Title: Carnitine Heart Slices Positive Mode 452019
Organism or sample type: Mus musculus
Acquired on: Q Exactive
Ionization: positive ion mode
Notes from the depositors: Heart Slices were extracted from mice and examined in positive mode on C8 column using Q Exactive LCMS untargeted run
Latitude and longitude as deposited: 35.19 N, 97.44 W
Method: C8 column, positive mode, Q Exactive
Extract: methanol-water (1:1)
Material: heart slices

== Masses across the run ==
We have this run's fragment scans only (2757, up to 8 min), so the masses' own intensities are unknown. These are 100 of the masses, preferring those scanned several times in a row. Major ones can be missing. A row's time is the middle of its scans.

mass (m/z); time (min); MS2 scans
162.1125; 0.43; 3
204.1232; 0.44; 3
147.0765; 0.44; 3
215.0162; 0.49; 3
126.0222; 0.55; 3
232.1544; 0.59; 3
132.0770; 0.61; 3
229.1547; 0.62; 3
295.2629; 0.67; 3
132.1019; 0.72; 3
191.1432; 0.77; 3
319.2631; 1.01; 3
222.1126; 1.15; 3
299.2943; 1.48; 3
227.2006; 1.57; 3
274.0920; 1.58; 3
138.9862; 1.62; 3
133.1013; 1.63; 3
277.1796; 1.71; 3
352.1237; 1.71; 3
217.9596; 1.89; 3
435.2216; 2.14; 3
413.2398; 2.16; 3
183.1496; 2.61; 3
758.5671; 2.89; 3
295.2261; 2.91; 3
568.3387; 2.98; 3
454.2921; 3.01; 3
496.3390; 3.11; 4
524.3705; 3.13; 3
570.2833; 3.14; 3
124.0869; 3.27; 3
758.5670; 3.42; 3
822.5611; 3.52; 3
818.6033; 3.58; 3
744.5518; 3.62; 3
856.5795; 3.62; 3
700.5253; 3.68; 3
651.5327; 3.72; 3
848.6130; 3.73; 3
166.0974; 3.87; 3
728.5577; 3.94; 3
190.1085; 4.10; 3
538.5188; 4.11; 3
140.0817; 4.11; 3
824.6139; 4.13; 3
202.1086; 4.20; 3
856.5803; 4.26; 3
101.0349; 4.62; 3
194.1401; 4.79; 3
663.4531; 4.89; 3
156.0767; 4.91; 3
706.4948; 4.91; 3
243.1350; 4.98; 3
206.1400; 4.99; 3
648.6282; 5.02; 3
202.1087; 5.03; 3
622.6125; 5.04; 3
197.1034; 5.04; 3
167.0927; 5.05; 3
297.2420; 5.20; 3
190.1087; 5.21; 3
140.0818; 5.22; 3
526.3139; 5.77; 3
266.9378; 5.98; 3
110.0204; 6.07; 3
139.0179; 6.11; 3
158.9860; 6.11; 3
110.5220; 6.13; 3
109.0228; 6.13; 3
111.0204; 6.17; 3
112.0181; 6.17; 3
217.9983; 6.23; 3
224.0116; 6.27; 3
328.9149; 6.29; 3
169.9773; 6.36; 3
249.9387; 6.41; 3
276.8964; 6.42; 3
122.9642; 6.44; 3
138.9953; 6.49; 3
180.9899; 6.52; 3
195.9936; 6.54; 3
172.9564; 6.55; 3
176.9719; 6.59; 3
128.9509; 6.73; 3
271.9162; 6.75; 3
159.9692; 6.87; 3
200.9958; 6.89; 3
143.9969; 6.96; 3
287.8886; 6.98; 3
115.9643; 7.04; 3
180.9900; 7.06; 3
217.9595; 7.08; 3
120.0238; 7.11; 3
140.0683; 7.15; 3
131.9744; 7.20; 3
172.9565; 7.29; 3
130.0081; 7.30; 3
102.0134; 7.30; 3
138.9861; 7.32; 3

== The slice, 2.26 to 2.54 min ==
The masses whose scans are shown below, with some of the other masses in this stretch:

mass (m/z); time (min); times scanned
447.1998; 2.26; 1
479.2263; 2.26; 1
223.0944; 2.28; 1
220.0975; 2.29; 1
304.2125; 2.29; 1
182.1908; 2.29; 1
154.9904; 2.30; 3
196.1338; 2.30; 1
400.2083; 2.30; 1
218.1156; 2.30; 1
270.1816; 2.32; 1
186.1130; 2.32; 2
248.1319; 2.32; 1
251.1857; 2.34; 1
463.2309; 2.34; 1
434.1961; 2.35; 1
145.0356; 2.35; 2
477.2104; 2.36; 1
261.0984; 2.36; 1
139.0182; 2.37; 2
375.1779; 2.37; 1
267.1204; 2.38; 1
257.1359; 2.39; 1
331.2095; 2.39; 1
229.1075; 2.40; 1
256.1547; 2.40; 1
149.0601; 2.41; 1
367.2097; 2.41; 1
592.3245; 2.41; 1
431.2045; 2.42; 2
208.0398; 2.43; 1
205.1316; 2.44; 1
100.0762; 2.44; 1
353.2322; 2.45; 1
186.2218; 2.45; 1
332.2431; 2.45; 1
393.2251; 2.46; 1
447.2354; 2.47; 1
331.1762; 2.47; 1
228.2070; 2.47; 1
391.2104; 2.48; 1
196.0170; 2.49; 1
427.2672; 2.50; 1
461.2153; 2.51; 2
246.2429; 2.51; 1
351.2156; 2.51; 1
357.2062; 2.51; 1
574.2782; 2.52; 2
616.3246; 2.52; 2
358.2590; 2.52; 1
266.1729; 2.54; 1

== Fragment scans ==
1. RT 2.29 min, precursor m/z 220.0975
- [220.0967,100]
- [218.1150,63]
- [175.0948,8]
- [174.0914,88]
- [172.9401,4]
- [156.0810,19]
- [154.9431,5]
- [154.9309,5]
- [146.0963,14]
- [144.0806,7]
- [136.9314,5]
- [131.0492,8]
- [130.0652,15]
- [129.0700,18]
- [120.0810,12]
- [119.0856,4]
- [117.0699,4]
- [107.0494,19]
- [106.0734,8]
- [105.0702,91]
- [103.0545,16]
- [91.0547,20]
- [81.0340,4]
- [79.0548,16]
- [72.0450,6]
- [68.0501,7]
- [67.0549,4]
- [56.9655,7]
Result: Composition C12H14NO3+; not identified further. Class: Carboxylic acids and derivatives.
Peak assignments: 220.0967 C12H14NO3+ (precursor); 174.0914 C11H12NO+ (loss of CH2O2); 156.0810 C11H10N+ (loss of CH2O2 + H2O); 146.0963 C10H12N+ (loss of C2H2O3); 144.0806 C10H10N+ (loss of C2H4O3); 131.0492 C9H7O+ (loss of C3H7NO2); 130.0652 C9H8N+ (loss of C3H6O3); 129.0700 C10H9+ (loss of C2H5NO3); 120.0810 C8H10N+ (loss of C4H4O3); 119.0856 C9H11+ (loss of C3H3NO3); 117.0699 C9H9+ (loss of C3H5NO3); 107.0494 C7H7O+ (loss of C5H7NO2); 105.0702 C8H9+ (loss of C4H5NO3); 103.0545 C8H7+ (loss of C4H7NO3); 91.0547 C7H7+ (loss of C5H7NO3); 81.0340 C5H5O+ (loss of C7H9NO2); 79.0548 C6H7+ (loss of C6H7NO3); 72.0450 C3H6NO+ (loss of C9H8O2); 68.0501 C4H6N+ (loss of C8H8O3); 67.0549 C5H7+ (loss of C7H7NO3)

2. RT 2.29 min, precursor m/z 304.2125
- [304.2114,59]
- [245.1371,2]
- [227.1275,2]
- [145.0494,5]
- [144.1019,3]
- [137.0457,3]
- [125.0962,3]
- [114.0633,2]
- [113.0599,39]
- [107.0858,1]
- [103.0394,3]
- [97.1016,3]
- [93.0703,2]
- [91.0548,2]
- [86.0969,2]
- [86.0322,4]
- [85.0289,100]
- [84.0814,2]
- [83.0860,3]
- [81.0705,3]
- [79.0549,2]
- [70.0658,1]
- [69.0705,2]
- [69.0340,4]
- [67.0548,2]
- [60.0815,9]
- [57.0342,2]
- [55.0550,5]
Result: Lipid: CAR 8:0;O (C15H29NO5, [M+H]+).
Peak assignments: 304.2114 C15H30NO5+ (precursor); 145.0494 C6H9O4+ (loss of C9H21NO); 113.0599 C6H9O2+ (loss of C9H21NO3); 85.0289 C4H5O2+; 69.0340 C4H5O+; 60.0815 C3H10N+; 55.0550 C4H7+

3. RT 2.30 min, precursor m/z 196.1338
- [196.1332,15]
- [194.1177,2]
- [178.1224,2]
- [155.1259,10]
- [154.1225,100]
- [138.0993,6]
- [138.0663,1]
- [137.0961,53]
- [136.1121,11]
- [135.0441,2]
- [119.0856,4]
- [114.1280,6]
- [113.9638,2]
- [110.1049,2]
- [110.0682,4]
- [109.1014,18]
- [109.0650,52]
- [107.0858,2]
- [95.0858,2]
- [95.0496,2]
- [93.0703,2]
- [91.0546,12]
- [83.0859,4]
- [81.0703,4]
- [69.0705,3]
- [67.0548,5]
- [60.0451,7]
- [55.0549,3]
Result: Composition C11H18NO2+; not identified further.
Peak assignments: 196.1332 C11H18NO2+ (precursor); 154.1225 C9H16NO+ (loss of C2H2O); 137.0961 C9H13O+ (loss of C2H5NO); 136.1121 C9H14N+ (loss of C2H4O2); 114.1280 C7H16N+ (loss of C4H2O2); 109.1014 C8H13+ (loss of C3H5NO2); 109.0650 C7H9O+ (loss of C4H9NO); 91.0546 C7H7+ (loss of C4H11NO2); 67.0548 C5H7+ (loss of C6H11NO2); 60.0451 C2H6NO+ (loss of C9H12O)

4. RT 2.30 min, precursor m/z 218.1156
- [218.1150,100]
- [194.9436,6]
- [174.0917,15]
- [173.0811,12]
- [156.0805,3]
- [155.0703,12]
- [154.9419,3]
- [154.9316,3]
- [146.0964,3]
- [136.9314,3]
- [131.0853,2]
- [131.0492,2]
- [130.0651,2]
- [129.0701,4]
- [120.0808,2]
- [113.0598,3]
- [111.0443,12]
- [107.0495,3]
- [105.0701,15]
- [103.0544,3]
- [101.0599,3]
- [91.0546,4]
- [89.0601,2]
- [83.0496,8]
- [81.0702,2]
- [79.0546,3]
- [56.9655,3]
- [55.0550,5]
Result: Composition C11H17NNaO2+; not identified further. This ion alone may not settle the call.
Peak assignments: 218.1150 C11H17NNaO2+ (precursor); 173.0811 C9H12NNaO+•; 146.0964 C10H12N+; 131.0853 C10H11+; 131.0492 C9H7O+; 130.0651 C9H8N+; 129.0701 C10H9+; 120.0808 C8H10N+ (loss of C3H7NaO2); 113.0598 C6H9O2+ (loss of C5H8NNa); 111.0443 C6H7O2+ (loss of C5H10NNa); 107.0495 C7H7O+ (loss of C4H10NNaO); 105.0701 C8H9+ (loss of C3H8NNaO2); 103.0544 C8H7+; 101.0599 C5H9O2+ (loss of C6H8NNa); 91.0546 C7H7+ (loss of C4H10NNaO2); 83.0496 C5H7O+ (loss of C6H10NNaO); 81.0702 C6H9+ (loss of C5H8NNaO2); 79.0546 C6H7+ (loss of C5H10NNaO2); 55.0550 C4H7+ (loss of C7H10NNaO2)

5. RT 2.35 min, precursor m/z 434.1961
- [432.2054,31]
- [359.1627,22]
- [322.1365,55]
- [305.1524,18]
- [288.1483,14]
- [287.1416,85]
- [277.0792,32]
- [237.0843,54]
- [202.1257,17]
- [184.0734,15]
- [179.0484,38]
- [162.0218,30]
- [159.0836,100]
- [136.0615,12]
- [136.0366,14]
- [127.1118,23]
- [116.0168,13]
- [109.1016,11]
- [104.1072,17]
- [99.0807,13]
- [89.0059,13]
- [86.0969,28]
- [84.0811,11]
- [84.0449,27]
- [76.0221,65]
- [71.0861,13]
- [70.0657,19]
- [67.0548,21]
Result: C18H32N3O7S+; most likely C18H31N3O7S as [M+H]+. No structure assigned. Class: Carboxylic acids and derivatives.
Ranked candidates for C18H31N3O7S [M+H]+: CCCCCC(=O)CCSCC(NC(=O)CCC(N)C(=O)O)C(=O)NCC(=O)O (in silico) 22%; none of these 78%
Peak assignments: 322.1365 C16H22N2O3S+•; 305.1524 C13H25N2O4S+ (loss of C5H7NO3); 288.1483 C16H20N2O3+•; 202.1257 C10H20NOS+; 179.0484 C5H11N2O3S+; 159.0836 C8H15OS+; 136.0615 C4H10NO4+; 127.1118 C8H15O+; 116.0168 C4H6NOS+; 109.1016 C8H13+; 104.1072 C5H14NO+; 99.0807 C6H11O+; 89.0059 C3H5OS+; 86.0969 C5H12N+; 84.0811 C5H10N+; 84.0449 C4H6NO+; 76.0221 C2H6NS+; 71.0861 C5H11+; 70.0657 C4H8N+; 67.0548 C5H7+

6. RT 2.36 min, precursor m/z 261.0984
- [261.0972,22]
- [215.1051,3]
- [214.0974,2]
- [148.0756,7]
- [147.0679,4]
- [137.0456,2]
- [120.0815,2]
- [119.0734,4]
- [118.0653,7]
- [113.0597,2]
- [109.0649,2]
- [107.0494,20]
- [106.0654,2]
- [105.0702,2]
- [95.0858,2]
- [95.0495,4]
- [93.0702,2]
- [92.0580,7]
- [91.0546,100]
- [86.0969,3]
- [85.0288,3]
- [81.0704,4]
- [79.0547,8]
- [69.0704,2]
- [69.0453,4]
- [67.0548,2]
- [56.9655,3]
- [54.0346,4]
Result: Level 2: Benznidazole | C12H12N4O3 | [M+H]+ | O=C(Cn1ccnc1[N+](=O)[O-])NCc1ccccc1 Stereochemistry is not determined. Belongs to Organic 1,3-dipolar compounds > Allyl-type 1,3-dipolar organic compounds.
Peak assignments: 261.0972 C12H13N4O3+ (precursor); 148.0756 C9H10NO+ from *CC(=O)NCc1ccccc1; 120.0815 C8H10N+ (loss of C4H3N3O3); 118.0653 C8H8N+ (loss of C4H5N3O3); 107.0494 C7H7O+ (loss of C5H6N4O2); 106.0654 C7H8N+ from *NCc1ccccc1; 95.0495 C6H7O+ (loss of C6H6N4O2); 91.0546 C7H7+ benzyl/tropylium; 79.0547 C6H7+ from *c1ccccc1; 69.0453 C3H5N2+ (loss of C9H8N2O3); 54.0346 C3H4N+

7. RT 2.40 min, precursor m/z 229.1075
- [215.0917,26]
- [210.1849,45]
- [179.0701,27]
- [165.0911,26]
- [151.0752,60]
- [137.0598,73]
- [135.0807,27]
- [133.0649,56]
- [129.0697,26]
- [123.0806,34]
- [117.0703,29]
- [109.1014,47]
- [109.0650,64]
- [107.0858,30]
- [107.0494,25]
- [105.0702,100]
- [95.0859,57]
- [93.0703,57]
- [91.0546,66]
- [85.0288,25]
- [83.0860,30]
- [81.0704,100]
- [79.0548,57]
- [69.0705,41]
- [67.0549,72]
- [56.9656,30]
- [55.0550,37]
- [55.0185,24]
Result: C11H17O5+; most likely C11H16O5 as [M+H]+. No structure assigned.
Peak assignments: 215.0917 C10H15O5+ (loss of CH2); 179.0701 C10H11O3+; 165.0911 C10H13O2+ (loss of CH2O2 + H2O); 151.0752 C9H11O2+ (loss of C2H6O3); 137.0598 C8H9O2+ (loss of C3H8O3); 135.0807 C9H11O+ (loss of C2H6O4); 133.0649 C9H9O+; 129.0697 C10H9+; 123.0806 C8H11O+ (loss of C3H6O4); 117.0703 C9H9+; 109.1014 C8H13+ (loss of C3H4O5); 109.0650 C7H9O+ (loss of C4H8O4); 107.0858 C8H11+ (loss of C3H6O5); 107.0494 C7H7O+ (loss of C4H10O4); 105.0702 C8H9+ (loss of C3H8O5); 95.0859 C7H11+ (loss of C4H6O5); 93.0703 C7H9+ (loss of C4H8O5); 91.0546 C7H7+ (loss of C4H10O5); 85.0288 C4H5O2+ (loss of C7H12O3); 83.0860 C6H11+ (loss of C5H6O5); 81.0704 C6H9+ (loss of C5H8O5); 79.0548 C6H7+ (loss of C5H10O5); 69.0705 C5H9+ (loss of C6H8O5); 67.0549 C5H7+ (loss of C6H10O5); 55.0550 C4H7+ (loss of C7H10O5); 55.0185 C3H3O+ (loss of C8H14O4)

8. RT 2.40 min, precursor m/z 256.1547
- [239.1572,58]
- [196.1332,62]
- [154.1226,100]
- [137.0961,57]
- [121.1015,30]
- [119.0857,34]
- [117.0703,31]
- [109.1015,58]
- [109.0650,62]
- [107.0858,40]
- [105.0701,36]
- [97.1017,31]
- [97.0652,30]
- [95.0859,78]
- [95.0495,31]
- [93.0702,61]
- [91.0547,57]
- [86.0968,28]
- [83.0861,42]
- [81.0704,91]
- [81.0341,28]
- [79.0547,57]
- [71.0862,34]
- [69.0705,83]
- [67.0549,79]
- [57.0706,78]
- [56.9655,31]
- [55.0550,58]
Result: Composition C13H22NO4+; not identified further. A better scan would help confirm this.
Peak assignments: 196.1332 C11H18NO2+ (loss of C2H4O2); 154.1226 C9H16NO+ (loss of C4H6O3); 137.0961 C9H13O+ (loss of C4H9NO3); 121.1015 C9H13+ (loss of C4H9NO4); 119.0857 C9H11+ (loss of C4H11NO4); 117.0703 C9H9+; 109.1015 C8H13+ (loss of C5H9NO4); 109.0650 C7H9O+ (loss of C6H13NO3); 107.0858 C8H11+ (loss of C5H11NO4); 105.0701 C8H9+ (loss of C5H13NO4); 97.1017 C7H13+ (loss of C6H9NO4); 97.0652 C6H9O+ (loss of C7H13NO3); 95.0859 C7H11+ (loss of C6H11NO4); 95.0495 C6H7O+ (loss of C7H15NO3); 93.0702 C7H9+ (loss of C6H13NO4); 91.0547 C7H7+ (loss of C6H15NO4); 86.0968 C5H12N+ (loss of C8H10O4); 83.0861 C6H11+ (loss of C7H11NO4); 81.0704 C6H9+ (loss of C7H13NO4); 81.0341 C5H5O+ (loss of C8H17NO3); 79.0547 C6H7+ (loss of C7H15NO4); 71.0862 C5H11+ (loss of C8H11NO4); 69.0705 C5H9+ (loss of C8H13NO4); 67.0549 C5H7+ (loss of C8H15NO4); 57.0706 C4H9+ (loss of C9H13NO4); 55.0550 C4H7+

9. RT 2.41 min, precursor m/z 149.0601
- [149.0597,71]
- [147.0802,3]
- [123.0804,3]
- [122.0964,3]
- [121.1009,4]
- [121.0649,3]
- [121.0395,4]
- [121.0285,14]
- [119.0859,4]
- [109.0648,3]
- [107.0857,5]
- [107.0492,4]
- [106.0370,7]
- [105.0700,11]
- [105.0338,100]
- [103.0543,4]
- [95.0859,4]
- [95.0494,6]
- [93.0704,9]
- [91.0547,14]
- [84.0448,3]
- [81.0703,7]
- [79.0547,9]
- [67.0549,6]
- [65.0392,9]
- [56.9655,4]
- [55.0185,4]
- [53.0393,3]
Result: Composition C9H9O2+; not identified further.
Ranked candidates: Ethyl salicylate, CCOC(=O)c1ccccc1O as [M+H-H2O]+ 11%; Vinyl benzoate, C=COC(=O)c1ccccc1 as [M+H]+ 5%; 4-ethoxybenzoic acid, CCOc1ccc(C(=O)O)cc1 as [M+H-H2O]+ 3%; none of these 81%
Peak assignments: 149.0597 C9H9O2+ (precursor); 121.0285 C7H5O2+ (loss of C2H4); 105.0700 C8H9+ (loss of CO2); 105.0338 C7H5O+ (loss of C2H4O); 103.0543 C8H7+ (loss of CH2O2); 95.0494 C6H7O+ (loss of C3H2O); 93.0704 C7H9+ (loss of C2O2); 91.0547 C7H7+ (loss of C2H2O2); 79.0547 C6H7+ (loss of C3H2O2); 67.0549 C5H7+ (loss of C4H2O2); 65.0392 C5H5+ (loss of C4H4O2)

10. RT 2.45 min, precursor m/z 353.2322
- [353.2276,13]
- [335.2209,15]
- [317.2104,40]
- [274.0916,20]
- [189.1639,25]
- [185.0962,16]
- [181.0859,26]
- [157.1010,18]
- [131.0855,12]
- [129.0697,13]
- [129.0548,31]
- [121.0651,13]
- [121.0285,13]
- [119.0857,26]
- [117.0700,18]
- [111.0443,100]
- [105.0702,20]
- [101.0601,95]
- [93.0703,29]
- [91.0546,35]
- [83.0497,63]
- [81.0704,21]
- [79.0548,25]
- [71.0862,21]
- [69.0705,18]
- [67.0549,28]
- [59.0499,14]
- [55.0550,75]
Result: Composition C20H33O5+; not identified further.
Peak assignments: 335.2209 C20H31O4+ (loss of H2O); 189.1639 C14H21+ (loss of C6H12O5); 185.0962 C13H13O+; 181.0859 C10H13O3+ (loss of C10H20O2); 157.1010 C12H13+; 131.0855 C10H11+; 129.0697 C10H9+; 129.0548 C6H9O3+; 121.0651 C8H9O+; 121.0285 C7H5O2+; 119.0857 C9H11+; 117.0700 C9H9+; 111.0443 C6H7O2+; 105.0702 C8H9+; 101.0601 C5H9O2+; 93.0703 C7H9+; 91.0546 C7H7+; 83.0497 C5H7O+; 81.0704 C6H9+; 79.0548 C6H7+; 71.0862 C5H11+; 69.0705 C5H9+; 67.0549 C5H7+; 59.0499 C3H7O+; 55.0550 C4H7+

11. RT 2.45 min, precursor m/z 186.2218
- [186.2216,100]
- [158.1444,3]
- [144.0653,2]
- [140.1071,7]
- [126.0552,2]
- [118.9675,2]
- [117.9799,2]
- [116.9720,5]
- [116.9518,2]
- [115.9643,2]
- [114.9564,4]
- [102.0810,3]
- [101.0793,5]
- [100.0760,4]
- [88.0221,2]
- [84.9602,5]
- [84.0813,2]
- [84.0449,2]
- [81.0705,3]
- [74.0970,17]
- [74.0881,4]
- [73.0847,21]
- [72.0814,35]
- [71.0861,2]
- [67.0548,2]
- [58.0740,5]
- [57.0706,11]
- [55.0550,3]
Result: Tentative composition C12H28N+.
Peak assignments: 186.2216 C12H28N+ (precursor); 74.0970 C4H12N+ (loss of C8H16); 72.0814 C4H10N+ (loss of C8H18); 71.0861 C5H11+ (loss of C7H17N); 57.0706 C4H9+ (loss of C8H19N); 55.0550 C4H7+

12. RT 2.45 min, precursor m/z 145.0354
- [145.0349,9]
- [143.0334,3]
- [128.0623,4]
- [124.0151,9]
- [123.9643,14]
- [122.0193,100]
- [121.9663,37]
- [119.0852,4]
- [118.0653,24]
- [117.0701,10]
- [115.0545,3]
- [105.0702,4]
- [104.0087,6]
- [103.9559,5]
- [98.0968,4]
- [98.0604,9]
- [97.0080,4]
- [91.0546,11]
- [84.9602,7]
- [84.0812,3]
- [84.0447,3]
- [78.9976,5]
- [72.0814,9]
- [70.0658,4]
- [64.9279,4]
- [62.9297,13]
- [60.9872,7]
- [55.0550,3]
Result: No confident match or formula.

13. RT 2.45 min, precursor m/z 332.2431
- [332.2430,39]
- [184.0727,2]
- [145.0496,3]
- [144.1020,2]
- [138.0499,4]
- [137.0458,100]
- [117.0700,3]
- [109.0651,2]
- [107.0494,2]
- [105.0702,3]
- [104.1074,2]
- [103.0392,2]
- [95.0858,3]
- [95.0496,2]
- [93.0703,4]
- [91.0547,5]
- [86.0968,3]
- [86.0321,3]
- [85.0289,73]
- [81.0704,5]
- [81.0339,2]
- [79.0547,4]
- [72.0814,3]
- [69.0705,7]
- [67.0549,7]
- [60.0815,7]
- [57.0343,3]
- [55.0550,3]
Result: CAR 10:0;O, C17H33NO5, [M+H]+; acylcarnitine by its class-specific fragments. The places of the oxygens and of any double bond are not determined.
Peak assignments: 332.2430 C17H34NO5+ (precursor); 137.0458 C4H9O5+ (loss of C13H25N); 91.0547 C7H7+; 85.0289 C4H5O2+; 81.0704 C6H9+; 79.0547 C6H7+; 69.0705 C5H9+; 67.0549 C5H7+; 60.0815 C3H10N+

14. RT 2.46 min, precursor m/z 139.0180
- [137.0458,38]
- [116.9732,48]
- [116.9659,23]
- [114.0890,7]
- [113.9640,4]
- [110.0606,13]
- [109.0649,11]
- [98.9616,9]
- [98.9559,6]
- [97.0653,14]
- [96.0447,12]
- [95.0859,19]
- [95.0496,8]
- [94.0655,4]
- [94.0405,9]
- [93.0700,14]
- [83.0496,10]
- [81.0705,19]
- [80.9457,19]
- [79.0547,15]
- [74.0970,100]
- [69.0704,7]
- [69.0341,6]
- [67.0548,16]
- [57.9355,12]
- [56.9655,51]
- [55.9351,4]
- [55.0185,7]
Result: Reads as inorganic or metal-containing ion. A better scan would help confirm this.

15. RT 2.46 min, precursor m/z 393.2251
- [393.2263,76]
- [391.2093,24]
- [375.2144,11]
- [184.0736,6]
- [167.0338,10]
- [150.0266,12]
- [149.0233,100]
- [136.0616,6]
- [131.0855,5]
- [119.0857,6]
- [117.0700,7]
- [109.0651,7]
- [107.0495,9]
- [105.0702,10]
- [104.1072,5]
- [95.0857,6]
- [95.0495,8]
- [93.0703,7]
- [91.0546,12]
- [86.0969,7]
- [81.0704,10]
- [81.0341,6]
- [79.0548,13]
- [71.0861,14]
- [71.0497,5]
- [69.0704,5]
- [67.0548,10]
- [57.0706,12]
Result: Tentative composition C20H34NaO6+.
Peak assignments: 393.2263 C20H34NaO6+ (precursor); 375.2144 C20H32NaO5+ (loss of H2O); 167.0338 C8H7O4+; 149.0233 C8H5O3+; 131.0855 C10H11+; 119.0857 C9H11+; 117.0700 C9H9+; 109.0651 C7H9O+; 107.0495 C7H7O+; 105.0702 C8H9+; 95.0857 C7H11+; 95.0495 C6H7O+; 93.0703 C7H9+; 91.0546 C7H7+; 81.0704 C6H9+; 81.0341 C5H5O+; 79.0548 C6H7+; 71.0861 C5H11+; 71.0497 C4H7O+; 69.0704 C5H9+; 67.0548 C5H7+; 57.0706 C4H9+

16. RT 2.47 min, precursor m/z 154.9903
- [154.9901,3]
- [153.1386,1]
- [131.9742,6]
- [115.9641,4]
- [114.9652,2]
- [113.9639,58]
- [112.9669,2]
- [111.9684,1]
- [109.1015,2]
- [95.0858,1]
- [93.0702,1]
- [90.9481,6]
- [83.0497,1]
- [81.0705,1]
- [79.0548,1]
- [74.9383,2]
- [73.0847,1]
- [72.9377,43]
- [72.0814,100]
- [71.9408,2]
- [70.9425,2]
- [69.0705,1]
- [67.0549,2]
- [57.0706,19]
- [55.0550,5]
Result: Reads as iron adduct ion (FeC4H7N2O+).

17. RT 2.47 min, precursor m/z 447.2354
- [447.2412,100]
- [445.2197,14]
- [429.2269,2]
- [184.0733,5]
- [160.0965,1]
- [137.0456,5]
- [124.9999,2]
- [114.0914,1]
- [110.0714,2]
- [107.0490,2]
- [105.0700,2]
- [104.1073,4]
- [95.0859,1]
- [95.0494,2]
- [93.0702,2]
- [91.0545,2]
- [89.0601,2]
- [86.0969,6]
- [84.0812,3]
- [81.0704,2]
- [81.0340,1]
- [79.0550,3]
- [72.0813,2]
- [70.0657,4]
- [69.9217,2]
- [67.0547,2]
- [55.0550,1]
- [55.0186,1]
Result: Formula candidates: C21H31N6O5+, score 0.12. Losses from the precursor: H2O to 429.2269. By mass alone: 110.0714 C5H8N3+, 105.0700 C8H9+, 104.1073 C5H14NO+, 95.0859 C7H11+, 95.0494 C6H7O+, 93.0702 C7H9+, 91.0545 C7H7+, 89.0601 C4H9O2+, 86.0969 C5H12N+, 84.0812 C5H10N+, 81.0704 C6H9+, 81.0340 C5H5O+, 79.0550 C6H7+, 72.0813 C4H10N+, 70.0657 C4H8N+, 67.0547 C5H7+, 55.0550 C4H7+, 55.0186 C3H3O+.

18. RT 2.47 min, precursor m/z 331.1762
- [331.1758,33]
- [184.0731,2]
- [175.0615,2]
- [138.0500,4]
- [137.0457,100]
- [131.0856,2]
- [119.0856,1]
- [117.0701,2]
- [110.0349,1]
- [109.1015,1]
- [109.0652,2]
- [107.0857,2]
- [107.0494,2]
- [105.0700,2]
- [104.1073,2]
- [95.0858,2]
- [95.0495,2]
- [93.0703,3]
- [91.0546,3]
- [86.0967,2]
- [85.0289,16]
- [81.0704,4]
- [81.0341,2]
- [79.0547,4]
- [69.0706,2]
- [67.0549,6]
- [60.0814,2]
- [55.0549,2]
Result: Formula candidates: C17H23N4O3+, score 0.85. Top candidate: [M+H]+ of C17H22N4O3. If C17H23N4O3+: peaks explained: 137.0457 C5H5N4O+, 85.0289 C4H5O2+, 81.0704 C6H9+, 67.0549 C5H7+.

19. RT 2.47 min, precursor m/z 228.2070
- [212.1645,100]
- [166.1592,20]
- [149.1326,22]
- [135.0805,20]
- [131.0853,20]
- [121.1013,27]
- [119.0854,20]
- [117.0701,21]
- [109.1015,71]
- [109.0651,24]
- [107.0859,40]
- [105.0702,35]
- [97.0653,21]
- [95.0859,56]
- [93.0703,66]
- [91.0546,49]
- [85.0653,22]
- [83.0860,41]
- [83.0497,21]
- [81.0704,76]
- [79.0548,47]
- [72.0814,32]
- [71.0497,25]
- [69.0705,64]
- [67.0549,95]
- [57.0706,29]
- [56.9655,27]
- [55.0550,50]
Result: Composition C12H26N3O+; not identified further. A better scan would help confirm this.
Peak assignments: 166.1592 C11H20N+ (loss of CH6N2O); 149.1326 C11H17+; 121.1013 C9H13+; 119.0854 C9H11+; 117.0701 C9H9+; 109.1015 C8H13+ (loss of C4H13N3O); 109.0651 C7H9O+; 107.0859 C8H11+; 105.0702 C8H9+; 97.0653 C6H9O+ (loss of C6H17N3); 95.0859 C7H11+ (loss of C5H15N3O); 93.0703 C7H9+; 91.0546 C7H7+; 85.0653 C5H9O+ (loss of C7H17N3); 83.0860 C6H11+ (loss of C6H15N3O); 83.0497 C5H7O+ (loss of C7H19N3); 81.0704 C6H9+ (loss of C6H17N3O); 79.0548 C6H7+; 72.0814 C4H10N+ (loss of C8H16N2O); 71.0497 C4H7O+ (loss of C8H19N3); 69.0705 C5H9+ (loss of C7H17N3O); 67.0549 C5H7+ (loss of C7H19N3O); 57.0706 C4H9+ (loss of C8H17N3O); 55.0550 C4H7+ (loss of C8H19N3O)

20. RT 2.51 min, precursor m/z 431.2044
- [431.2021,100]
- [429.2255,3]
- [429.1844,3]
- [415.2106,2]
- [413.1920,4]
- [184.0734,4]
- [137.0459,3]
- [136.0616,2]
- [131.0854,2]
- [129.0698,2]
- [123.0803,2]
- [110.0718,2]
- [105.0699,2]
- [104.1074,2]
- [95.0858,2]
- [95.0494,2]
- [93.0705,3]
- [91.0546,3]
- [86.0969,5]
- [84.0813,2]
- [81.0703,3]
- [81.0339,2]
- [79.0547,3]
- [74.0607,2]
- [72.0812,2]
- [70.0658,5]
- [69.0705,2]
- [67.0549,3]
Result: By mass alone: 131.0854 C10H11+, 129.0698 C10H9+, 105.0699 C8H9+, 104.1074 C5H14NO+, 95.0858 C7H11+, 95.0494 C6H7O+, 93.0705 C7H9+, 91.0546 C7H7+, 86.0969 C5H12N+, 84.0813 C5H10N+, 81.0703 C6H9+, 81.0339 C5H5O+, 79.0547 C6H7+, 74.0607 C3H8NO+, 72.0812 C4H10N+, 70.0658 C4H8N+, 69.0705 C5H9+, 67.0549 C5H7+.

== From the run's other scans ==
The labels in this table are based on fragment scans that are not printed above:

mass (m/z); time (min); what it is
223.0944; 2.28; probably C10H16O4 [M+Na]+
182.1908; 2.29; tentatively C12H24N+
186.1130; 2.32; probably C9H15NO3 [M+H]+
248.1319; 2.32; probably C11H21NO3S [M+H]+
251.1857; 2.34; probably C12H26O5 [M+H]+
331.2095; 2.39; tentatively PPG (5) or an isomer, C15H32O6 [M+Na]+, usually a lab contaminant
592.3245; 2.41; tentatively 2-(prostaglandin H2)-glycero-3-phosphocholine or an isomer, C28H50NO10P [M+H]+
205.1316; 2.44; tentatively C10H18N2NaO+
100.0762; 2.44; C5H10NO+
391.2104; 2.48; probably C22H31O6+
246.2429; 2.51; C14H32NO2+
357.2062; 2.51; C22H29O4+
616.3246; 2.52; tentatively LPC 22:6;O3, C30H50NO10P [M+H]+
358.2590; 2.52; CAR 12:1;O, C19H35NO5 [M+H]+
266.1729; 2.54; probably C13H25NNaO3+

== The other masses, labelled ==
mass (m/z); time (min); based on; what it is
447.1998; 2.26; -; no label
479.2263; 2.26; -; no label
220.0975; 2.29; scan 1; C12H14NO3+
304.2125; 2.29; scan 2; CAR 8:0;O, C15H29NO5 [M+H]+
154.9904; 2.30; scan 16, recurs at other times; probably an iron adduct ion (perhaps background, or a peak's tail)
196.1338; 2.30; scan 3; C11H18NO2+
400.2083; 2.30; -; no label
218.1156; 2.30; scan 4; probably C11H17NNaO2+
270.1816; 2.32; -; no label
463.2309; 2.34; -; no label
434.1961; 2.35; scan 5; probably C18H31N3O7S [M+H]+
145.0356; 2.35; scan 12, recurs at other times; no label (perhaps background, or a peak's tail)
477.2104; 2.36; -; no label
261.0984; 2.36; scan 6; putatively Benznidazole, C12H12N4O3 [M+H]+
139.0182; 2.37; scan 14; probably an inorganic or metal-containing ion
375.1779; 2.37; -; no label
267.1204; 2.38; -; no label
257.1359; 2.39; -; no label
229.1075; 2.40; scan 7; probably C11H16O5 [M+H]+
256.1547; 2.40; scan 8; probably C13H22NO4+
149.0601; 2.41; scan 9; C9H9O2+
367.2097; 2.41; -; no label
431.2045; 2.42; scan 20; no label
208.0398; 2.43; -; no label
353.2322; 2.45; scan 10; C20H33O5+
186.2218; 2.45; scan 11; tentatively C12H28N+
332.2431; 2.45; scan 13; CAR 10:0;O, C17H33NO5 [M+H]+
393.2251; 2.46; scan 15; tentatively C20H34NaO6+
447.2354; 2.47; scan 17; no label
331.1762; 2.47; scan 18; no label
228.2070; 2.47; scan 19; probably C12H26N3O+
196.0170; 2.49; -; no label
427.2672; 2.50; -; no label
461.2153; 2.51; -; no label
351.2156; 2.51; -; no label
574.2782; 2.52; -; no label